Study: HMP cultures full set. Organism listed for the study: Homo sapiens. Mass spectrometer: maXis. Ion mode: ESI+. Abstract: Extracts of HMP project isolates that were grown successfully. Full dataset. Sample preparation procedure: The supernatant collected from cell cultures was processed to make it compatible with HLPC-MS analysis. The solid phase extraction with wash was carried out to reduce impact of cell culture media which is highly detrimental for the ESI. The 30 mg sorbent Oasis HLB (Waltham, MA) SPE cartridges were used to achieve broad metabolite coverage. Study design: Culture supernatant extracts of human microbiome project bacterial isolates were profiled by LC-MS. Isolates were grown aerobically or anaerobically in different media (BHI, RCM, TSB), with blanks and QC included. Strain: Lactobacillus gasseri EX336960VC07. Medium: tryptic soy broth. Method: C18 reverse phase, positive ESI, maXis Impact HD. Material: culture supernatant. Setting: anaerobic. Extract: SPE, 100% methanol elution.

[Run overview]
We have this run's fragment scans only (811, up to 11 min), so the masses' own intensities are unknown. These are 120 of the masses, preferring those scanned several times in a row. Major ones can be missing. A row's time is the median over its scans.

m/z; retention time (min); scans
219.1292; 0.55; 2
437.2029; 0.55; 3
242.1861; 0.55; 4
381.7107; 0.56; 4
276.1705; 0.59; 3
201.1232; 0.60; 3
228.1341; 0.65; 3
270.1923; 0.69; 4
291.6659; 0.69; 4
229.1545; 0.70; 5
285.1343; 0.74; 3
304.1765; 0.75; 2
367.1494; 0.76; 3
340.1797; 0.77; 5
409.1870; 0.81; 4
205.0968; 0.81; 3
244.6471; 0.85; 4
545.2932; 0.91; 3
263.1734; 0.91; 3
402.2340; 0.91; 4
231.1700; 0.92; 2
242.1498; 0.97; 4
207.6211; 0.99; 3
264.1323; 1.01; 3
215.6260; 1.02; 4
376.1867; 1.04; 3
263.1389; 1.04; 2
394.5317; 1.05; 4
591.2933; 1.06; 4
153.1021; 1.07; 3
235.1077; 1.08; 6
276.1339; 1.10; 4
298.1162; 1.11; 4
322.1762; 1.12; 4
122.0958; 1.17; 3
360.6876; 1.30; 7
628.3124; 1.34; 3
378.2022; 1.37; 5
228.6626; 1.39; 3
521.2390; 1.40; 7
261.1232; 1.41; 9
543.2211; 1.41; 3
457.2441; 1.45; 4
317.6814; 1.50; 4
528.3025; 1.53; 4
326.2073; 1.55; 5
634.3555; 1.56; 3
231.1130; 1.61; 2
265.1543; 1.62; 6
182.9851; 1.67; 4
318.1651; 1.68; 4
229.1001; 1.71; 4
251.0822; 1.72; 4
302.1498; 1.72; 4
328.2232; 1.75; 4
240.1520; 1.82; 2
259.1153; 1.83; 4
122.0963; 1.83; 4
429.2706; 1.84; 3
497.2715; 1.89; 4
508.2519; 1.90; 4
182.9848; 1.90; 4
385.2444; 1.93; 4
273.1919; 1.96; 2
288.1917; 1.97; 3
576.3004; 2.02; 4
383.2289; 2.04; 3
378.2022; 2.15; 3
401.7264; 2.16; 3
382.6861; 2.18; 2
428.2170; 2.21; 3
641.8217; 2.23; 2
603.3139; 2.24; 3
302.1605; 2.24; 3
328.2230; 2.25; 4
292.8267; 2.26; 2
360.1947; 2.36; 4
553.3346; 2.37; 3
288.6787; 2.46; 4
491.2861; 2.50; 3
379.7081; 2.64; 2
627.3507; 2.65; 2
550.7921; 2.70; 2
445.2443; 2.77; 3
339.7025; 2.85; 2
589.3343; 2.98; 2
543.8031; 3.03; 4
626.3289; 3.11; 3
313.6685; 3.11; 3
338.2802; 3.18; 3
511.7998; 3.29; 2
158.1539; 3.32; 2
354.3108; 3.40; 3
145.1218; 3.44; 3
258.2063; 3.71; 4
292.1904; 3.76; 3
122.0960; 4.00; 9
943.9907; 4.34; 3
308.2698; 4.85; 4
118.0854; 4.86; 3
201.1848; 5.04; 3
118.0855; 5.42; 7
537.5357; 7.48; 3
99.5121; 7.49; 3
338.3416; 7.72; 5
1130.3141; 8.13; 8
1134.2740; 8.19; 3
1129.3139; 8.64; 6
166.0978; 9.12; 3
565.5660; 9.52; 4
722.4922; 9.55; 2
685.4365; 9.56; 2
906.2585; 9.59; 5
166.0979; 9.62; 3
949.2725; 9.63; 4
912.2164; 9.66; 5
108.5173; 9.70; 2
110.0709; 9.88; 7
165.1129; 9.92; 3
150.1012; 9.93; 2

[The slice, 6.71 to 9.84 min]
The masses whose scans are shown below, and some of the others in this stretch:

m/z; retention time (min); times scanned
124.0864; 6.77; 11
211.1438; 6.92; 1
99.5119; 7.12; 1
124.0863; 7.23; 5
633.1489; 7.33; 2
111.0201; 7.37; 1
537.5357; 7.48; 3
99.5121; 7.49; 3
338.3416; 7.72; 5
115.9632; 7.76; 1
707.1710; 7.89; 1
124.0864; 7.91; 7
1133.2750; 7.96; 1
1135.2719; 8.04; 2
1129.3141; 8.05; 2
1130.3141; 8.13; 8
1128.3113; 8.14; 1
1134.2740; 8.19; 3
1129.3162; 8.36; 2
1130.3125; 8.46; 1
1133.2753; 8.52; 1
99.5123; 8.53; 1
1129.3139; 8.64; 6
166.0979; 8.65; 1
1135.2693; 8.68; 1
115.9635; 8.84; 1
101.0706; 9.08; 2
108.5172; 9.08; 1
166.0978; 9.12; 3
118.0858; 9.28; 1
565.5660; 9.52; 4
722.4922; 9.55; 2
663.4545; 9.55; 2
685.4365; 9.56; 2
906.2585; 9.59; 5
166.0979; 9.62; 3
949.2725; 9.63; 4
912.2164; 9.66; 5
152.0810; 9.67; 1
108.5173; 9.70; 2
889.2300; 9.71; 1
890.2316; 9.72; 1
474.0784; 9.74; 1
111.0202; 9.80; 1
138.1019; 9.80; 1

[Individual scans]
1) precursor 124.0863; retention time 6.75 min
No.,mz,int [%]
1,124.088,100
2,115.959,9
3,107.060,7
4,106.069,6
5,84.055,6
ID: C6H10N3+; most likely C6H9N3 as [M+H]+. No structure assigned.

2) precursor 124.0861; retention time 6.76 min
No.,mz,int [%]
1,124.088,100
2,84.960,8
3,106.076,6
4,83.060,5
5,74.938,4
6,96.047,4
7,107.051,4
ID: Composition C6H10N3+; not identified further. This scan alone may not settle the call.

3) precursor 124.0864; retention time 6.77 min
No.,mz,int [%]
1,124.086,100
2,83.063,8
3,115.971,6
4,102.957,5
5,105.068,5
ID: Composition C6H10N3+; not identified further. This scan alone may not settle the call.

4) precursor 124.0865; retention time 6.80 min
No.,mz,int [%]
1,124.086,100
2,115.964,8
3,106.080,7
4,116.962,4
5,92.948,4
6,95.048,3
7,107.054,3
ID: Composition C6H10N3+; not identified further. This scan alone may not settle the call.

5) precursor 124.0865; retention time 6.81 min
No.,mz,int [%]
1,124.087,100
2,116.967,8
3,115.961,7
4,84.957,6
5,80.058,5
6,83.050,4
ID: Composition C6H10N3+; not identified further. This scan alone may not settle the call.

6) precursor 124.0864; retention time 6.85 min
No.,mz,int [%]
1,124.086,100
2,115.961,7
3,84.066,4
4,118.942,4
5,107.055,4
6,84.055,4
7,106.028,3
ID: Best ion formula, uncertain: C6H10N3+.

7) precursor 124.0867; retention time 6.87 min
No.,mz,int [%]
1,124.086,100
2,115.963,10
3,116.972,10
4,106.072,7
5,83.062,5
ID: Composition C6H10N3+; not identified further. This scan alone may not settle the call.

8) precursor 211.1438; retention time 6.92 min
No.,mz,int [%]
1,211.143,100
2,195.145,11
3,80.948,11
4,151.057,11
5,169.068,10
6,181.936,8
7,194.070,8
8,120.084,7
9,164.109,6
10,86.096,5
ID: Composition C11H19N2O2+; not identified further. This scan alone may not settle the call.

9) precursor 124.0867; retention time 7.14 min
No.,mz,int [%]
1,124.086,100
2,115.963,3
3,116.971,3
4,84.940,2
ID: Composition C6H10N3+; not identified further. This scan alone may not settle the call.

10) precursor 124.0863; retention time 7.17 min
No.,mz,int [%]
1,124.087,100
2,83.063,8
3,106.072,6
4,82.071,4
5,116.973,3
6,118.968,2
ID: Composition C6H10N3+; not identified further. This scan alone may not settle the call.

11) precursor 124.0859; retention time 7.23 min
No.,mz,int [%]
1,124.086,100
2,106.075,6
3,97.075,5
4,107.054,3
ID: Best ion formula, uncertain: C6H10N3+. This scan alone may not settle the call.

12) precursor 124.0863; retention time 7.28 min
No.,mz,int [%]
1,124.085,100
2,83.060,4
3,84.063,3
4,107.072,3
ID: Best ion formula, uncertain: C6H10N3+.

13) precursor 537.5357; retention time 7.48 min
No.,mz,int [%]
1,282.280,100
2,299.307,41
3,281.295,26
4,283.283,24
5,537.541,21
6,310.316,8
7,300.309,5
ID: Tentatively N-[2-(hexadecanoylamino)ethyl]hexadecanamide, CCCCCCCCCCCCCCCC(=O)NCCNC(=O)CCCCCCCCCCCCCCC or a related isomer (C34H68N2O2, [M+H]+). This scan alone may not settle the call.
Assigned peaks: 281.295 = C18H37N2+ | 282.280 = C18H36NO+ | 299.307 = C18H39N2O+

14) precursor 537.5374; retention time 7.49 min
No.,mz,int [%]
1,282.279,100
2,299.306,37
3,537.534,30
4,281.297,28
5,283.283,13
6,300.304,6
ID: Tentatively N-[2-(hexadecanoylamino)ethyl]hexadecanamide, CCCCCCCCCCCCCCCC(=O)NCCNC(=O)CCCCCCCCCCCCCCC or a related isomer (C34H68N2O2, [M+H]+). Likely class: Fatty Acyls. This scan alone may not settle the call.
Assigned peaks: 282.279 = C18H36NO+ | 299.306 = C18H39N2O+ | 537.534 = C34H69N2O2+ precursor

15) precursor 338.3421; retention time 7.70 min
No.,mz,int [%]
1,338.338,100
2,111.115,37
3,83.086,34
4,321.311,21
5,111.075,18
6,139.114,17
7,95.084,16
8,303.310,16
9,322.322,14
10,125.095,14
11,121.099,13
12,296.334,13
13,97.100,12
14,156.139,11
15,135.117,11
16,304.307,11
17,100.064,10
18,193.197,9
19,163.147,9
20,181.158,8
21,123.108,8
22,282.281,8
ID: Composition C22H44NO+; not identified further. This scan alone may not settle the call.

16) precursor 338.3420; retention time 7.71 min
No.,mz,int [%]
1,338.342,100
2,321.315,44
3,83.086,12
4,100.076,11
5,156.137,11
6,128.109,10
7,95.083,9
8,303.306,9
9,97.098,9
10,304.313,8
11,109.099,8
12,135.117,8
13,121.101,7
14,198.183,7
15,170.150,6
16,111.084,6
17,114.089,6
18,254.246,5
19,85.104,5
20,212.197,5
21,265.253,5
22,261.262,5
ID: Tentatively the lipid FA 22:1 amide (C22H43NO, [M+H]+).
Assigned peaks: 83.086 = C6H11+ | 100.076 = C5H10NO+ | 121.101 = C9H13+ | 135.117 = C10H15+ | 156.137 = C9H18NO+ | 198.183 = C12H24NO+ | 254.246 = C16H32NO+ loss of C6H12 | 265.253 = C18H33O+ loss of C4H11N | 303.306 = C22H39+ loss of H2O + NH3 | 321.315 = C22H41O+ loss of NH3 | 338.342 = C22H44NO+ precursor

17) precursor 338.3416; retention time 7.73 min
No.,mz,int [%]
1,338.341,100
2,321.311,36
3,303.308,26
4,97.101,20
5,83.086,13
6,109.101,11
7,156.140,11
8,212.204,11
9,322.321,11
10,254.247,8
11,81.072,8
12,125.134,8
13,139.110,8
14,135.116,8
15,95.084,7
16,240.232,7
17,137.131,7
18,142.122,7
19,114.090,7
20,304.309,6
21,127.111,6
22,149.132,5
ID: Composition C22H44NO+; not identified further.

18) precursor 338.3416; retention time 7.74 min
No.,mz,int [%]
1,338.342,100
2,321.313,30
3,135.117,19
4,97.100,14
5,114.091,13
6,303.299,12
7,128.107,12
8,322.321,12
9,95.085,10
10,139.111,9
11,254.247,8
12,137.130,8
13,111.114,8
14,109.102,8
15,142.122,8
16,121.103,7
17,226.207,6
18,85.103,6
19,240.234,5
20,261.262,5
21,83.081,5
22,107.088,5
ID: C22H44NO+; most likely C22H43NO as [M+H]+. No structure assigned. Likely class: Fatty Acyls.
Assigned peaks: 95.085 = C7H11+ | 97.100 = C7H13+ | 109.102 = C8H13+ | 114.091 = C6H12NO+ | 128.107 = C7H14NO+ | 135.117 = C10H15+ | 139.111 = C9H15O+ | 142.122 = C8H16NO+ | 254.247 = C16H32NO+ loss of C6H12 | 321.313 = C22H41O+ loss of NH3 | 338.342 = C22H44NO+ precursor

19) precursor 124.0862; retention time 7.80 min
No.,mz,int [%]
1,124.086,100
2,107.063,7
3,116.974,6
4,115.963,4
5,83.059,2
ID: Best ion formula, uncertain: C6H10N3+. This scan alone may not settle the call.

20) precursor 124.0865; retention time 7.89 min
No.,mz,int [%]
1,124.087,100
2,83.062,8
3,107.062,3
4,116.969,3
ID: Best ion formula, uncertain: C6H10N3+. This scan alone may not settle the call.

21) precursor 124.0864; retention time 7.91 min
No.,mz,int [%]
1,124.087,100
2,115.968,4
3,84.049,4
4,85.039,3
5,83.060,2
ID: Best ion formula, uncertain: C6H10N3+.

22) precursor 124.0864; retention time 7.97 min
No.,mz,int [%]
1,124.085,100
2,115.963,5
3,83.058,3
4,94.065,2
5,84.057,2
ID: Composition C6H10N3+; not identified further. This scan alone may not settle the call.

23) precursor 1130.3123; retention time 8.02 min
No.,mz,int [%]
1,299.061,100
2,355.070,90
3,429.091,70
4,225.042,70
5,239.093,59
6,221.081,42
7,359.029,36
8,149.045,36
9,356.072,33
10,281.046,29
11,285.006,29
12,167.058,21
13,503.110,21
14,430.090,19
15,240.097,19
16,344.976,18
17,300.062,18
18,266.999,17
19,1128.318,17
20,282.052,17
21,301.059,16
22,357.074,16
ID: Reads as siloxane background ion.

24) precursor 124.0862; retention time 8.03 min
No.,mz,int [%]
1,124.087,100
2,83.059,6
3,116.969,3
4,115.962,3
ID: Composition C6H10N3+; not identified further. This scan alone may not settle the call.

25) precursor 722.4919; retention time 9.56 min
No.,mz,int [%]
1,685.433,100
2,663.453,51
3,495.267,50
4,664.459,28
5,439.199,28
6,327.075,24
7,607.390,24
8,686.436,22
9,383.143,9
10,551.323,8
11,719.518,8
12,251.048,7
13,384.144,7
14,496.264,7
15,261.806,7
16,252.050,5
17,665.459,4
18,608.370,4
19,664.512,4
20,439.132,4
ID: Best ion formula, uncertain: C44H69NO5P+.
Assigned peaks: 327.075 = C18H16O4P+ | 439.199 = C26H32O4P+ | 495.267 = C30H40O4P+ | 551.323 = C34H48O4P+ | 607.390 = C38H56O4P+ | 663.453 = C42H64O4P+ loss of C2H5NO | 664.459 = C42H65O4P+•

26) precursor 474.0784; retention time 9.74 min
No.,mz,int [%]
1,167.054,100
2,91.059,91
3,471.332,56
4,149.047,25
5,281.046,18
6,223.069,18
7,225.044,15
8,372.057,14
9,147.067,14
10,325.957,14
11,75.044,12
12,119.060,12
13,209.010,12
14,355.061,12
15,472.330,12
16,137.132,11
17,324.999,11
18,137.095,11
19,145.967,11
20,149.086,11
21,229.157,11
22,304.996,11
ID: Fragments with one fitting formula: 137.132 C10H17+, 75.044 C3H7O2+. No formula scored well. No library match.

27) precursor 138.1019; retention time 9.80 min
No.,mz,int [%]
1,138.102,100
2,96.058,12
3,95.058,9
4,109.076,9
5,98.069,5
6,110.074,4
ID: Best ion formula, uncertain: C7H12N3+. This scan alone may not settle the call.

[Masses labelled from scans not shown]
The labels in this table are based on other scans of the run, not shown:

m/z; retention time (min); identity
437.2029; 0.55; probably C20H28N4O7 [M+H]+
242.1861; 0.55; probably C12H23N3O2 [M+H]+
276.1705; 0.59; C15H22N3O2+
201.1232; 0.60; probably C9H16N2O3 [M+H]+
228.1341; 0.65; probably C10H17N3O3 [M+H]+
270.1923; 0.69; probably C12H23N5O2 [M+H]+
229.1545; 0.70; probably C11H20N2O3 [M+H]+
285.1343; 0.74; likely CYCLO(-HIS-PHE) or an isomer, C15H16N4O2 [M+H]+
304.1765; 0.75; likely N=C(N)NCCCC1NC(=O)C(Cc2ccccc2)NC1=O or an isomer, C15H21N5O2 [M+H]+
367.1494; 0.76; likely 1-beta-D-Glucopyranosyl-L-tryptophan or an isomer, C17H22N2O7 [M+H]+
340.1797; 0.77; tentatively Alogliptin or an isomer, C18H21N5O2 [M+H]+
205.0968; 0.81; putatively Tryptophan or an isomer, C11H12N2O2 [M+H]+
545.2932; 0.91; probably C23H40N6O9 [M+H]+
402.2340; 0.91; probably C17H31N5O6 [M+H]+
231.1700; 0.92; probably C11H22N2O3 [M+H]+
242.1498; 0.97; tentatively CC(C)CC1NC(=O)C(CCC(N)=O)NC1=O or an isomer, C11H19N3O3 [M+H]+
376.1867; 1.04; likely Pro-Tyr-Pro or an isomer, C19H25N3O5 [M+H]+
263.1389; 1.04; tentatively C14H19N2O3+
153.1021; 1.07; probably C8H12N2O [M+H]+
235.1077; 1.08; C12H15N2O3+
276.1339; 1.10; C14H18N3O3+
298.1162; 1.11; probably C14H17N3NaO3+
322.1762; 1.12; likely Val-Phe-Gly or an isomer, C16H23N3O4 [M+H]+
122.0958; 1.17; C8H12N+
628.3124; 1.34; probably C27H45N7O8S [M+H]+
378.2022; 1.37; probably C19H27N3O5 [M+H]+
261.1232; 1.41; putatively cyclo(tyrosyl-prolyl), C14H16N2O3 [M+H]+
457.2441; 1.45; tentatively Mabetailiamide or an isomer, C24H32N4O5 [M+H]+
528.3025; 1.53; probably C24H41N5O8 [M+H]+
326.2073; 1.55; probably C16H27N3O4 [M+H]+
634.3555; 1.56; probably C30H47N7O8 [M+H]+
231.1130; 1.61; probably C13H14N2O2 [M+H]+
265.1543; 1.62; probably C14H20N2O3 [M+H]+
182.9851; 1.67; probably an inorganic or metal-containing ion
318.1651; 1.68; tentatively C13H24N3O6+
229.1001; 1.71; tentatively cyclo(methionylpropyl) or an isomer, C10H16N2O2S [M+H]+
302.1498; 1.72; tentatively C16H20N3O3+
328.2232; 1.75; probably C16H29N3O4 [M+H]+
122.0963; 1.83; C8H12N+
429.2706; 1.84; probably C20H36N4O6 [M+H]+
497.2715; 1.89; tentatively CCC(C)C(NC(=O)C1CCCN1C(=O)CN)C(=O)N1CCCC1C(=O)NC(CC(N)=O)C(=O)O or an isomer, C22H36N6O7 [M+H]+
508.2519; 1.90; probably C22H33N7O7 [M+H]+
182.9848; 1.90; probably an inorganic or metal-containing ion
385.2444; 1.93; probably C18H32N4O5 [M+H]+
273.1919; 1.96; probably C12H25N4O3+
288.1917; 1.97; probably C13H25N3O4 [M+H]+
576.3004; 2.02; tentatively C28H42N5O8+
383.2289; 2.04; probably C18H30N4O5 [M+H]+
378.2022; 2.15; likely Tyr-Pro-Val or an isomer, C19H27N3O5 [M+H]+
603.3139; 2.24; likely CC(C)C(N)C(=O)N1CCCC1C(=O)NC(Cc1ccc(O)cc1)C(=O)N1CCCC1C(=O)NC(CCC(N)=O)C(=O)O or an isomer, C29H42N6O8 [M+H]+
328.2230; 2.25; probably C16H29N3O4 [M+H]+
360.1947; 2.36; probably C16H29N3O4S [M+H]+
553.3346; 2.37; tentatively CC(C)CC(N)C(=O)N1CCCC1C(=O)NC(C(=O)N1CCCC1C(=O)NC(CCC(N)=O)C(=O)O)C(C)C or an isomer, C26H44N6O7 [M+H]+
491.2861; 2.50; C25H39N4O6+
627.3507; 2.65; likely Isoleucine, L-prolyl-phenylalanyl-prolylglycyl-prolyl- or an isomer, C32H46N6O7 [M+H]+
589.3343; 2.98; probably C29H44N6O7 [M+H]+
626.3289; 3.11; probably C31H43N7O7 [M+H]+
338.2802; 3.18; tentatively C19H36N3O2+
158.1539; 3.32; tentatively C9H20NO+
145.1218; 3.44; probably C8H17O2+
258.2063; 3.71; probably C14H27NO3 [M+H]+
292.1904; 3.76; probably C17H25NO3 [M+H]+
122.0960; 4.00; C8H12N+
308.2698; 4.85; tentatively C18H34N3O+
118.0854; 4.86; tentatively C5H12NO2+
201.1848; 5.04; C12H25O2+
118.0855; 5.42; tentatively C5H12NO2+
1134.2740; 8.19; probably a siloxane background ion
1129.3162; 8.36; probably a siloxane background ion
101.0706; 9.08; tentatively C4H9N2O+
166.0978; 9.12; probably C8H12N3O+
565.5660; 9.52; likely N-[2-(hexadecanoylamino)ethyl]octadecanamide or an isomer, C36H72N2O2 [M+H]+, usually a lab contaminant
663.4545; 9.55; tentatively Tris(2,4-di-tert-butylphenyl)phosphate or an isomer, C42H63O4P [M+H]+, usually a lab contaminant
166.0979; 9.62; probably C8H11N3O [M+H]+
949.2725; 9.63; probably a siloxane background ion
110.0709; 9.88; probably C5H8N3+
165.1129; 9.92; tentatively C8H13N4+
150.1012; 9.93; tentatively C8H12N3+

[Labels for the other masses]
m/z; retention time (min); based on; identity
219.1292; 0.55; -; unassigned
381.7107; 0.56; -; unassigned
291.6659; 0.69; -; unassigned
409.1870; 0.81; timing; probably [2M+H]+ of the molecule that gives 205.0968 (putatively Tryptophan or an isomer)
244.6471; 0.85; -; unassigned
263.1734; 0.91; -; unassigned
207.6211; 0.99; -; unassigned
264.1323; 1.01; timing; probably [M+Na]+ of the molecule that gives 242.1498 (tentatively CC(C)CC1NC(=O)C(CCC(N)=O)NC1=O or an isomer)
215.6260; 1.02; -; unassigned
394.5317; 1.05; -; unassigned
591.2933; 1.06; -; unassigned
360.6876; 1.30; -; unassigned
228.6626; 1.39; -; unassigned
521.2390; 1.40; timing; probably [2M+H]+ of the molecule that gives 261.1232 (putatively cyclo(tyrosyl-prolyl))
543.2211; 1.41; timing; probably [2M+Na]+ of the molecule that gives 261.1232 (putatively cyclo(tyrosyl-prolyl))
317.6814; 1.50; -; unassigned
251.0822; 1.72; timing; probably [M+Na]+ of the molecule that gives 229.1001 (tentatively cyclo(methionylpropyl) or an isomer)
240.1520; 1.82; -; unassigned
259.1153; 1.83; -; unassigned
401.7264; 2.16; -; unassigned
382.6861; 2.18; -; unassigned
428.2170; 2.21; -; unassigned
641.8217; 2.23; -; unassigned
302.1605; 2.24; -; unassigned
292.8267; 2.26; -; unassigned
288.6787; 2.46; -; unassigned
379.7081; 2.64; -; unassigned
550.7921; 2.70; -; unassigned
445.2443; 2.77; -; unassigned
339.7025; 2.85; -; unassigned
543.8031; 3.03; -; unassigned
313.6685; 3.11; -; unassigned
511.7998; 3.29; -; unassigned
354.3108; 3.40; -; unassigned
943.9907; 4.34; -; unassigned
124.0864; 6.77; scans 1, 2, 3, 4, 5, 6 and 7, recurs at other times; probably C6H9N3 [M+H]+ (perhaps background, or a peak's tail)
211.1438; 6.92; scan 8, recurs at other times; probably C11H19N2O2+ (perhaps background, or a peak's tail)
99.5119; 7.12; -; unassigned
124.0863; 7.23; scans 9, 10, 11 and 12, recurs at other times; probably C6H10N3+ (perhaps background, or a peak's tail)
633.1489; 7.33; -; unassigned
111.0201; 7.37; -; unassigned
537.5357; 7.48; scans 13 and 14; tentatively N-[2-(hexadecanoylamino)ethyl]hexadecanamide or an isomer, C34H68N2O2 [M+H]+, usually a lab contaminant
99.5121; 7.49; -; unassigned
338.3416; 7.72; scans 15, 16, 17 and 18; tentatively FA 22:1 amide, C22H43NO [M+H]+, usually a lab contaminant
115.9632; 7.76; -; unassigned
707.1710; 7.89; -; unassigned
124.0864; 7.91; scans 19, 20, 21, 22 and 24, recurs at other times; tentatively C6H10N3+ (perhaps background, or a peak's tail)
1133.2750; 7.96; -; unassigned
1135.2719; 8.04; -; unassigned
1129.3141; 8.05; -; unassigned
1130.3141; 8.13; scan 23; probably a siloxane background ion
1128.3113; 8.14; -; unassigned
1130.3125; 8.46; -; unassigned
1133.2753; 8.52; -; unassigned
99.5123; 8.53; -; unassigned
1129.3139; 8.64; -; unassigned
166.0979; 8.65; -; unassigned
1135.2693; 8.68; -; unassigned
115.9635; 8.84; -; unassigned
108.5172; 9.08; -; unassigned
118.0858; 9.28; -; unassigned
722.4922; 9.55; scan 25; tentatively C44H69NO5P+
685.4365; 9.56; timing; probably [M+Na]+ of the molecule that gives 663.4545 (tentatively Tris(2,4-di-tert-butylphenyl)phosphate or an isomer), usually a lab contaminant
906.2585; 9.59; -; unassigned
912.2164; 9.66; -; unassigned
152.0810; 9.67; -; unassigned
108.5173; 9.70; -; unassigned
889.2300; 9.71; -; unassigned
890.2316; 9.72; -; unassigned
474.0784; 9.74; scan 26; unassigned
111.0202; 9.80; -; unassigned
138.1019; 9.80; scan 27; tentatively C7H12N3+

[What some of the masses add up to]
- At 0.81 min, 2 masses probably come from one molecule, putatively Tryptophan or an isomer (C11H12N2O2): 205.0968 [M+H]+ and 409.1870 [2M+H]+.
- At 0.97 min, 2 masses probably come from one molecule, tentatively CC(C)CC1NC(=O)C(CCC(N)=O)NC1=O or an isomer (C11H19N3O3): 242.1498 [M+H]+ and 264.1323 [M+Na]+.
- At 1.41 min, 3 masses probably come from one molecule, putatively cyclo(tyrosyl-prolyl) (C14H16N2O3): 261.1232 [M+H]+, 521.2390 [2M+H]+ and 543.2211 [2M+Na]+.
- At 1.71 min, 2 masses probably come from one molecule, tentatively cyclo(methionylpropyl) or an isomer (C10H16N2O2S): 229.1001 [M+H]+ and 251.0822 [M+Na]+.
- At 9.55 min, 2 masses probably come from one molecule, tentatively Tris(2,4-di-tert-butylphenyl)phosphate or an isomer (C42H63O4P), usually a lab contaminant: 663.4545 [M+H]+ and 685.4365 [M+Na]+.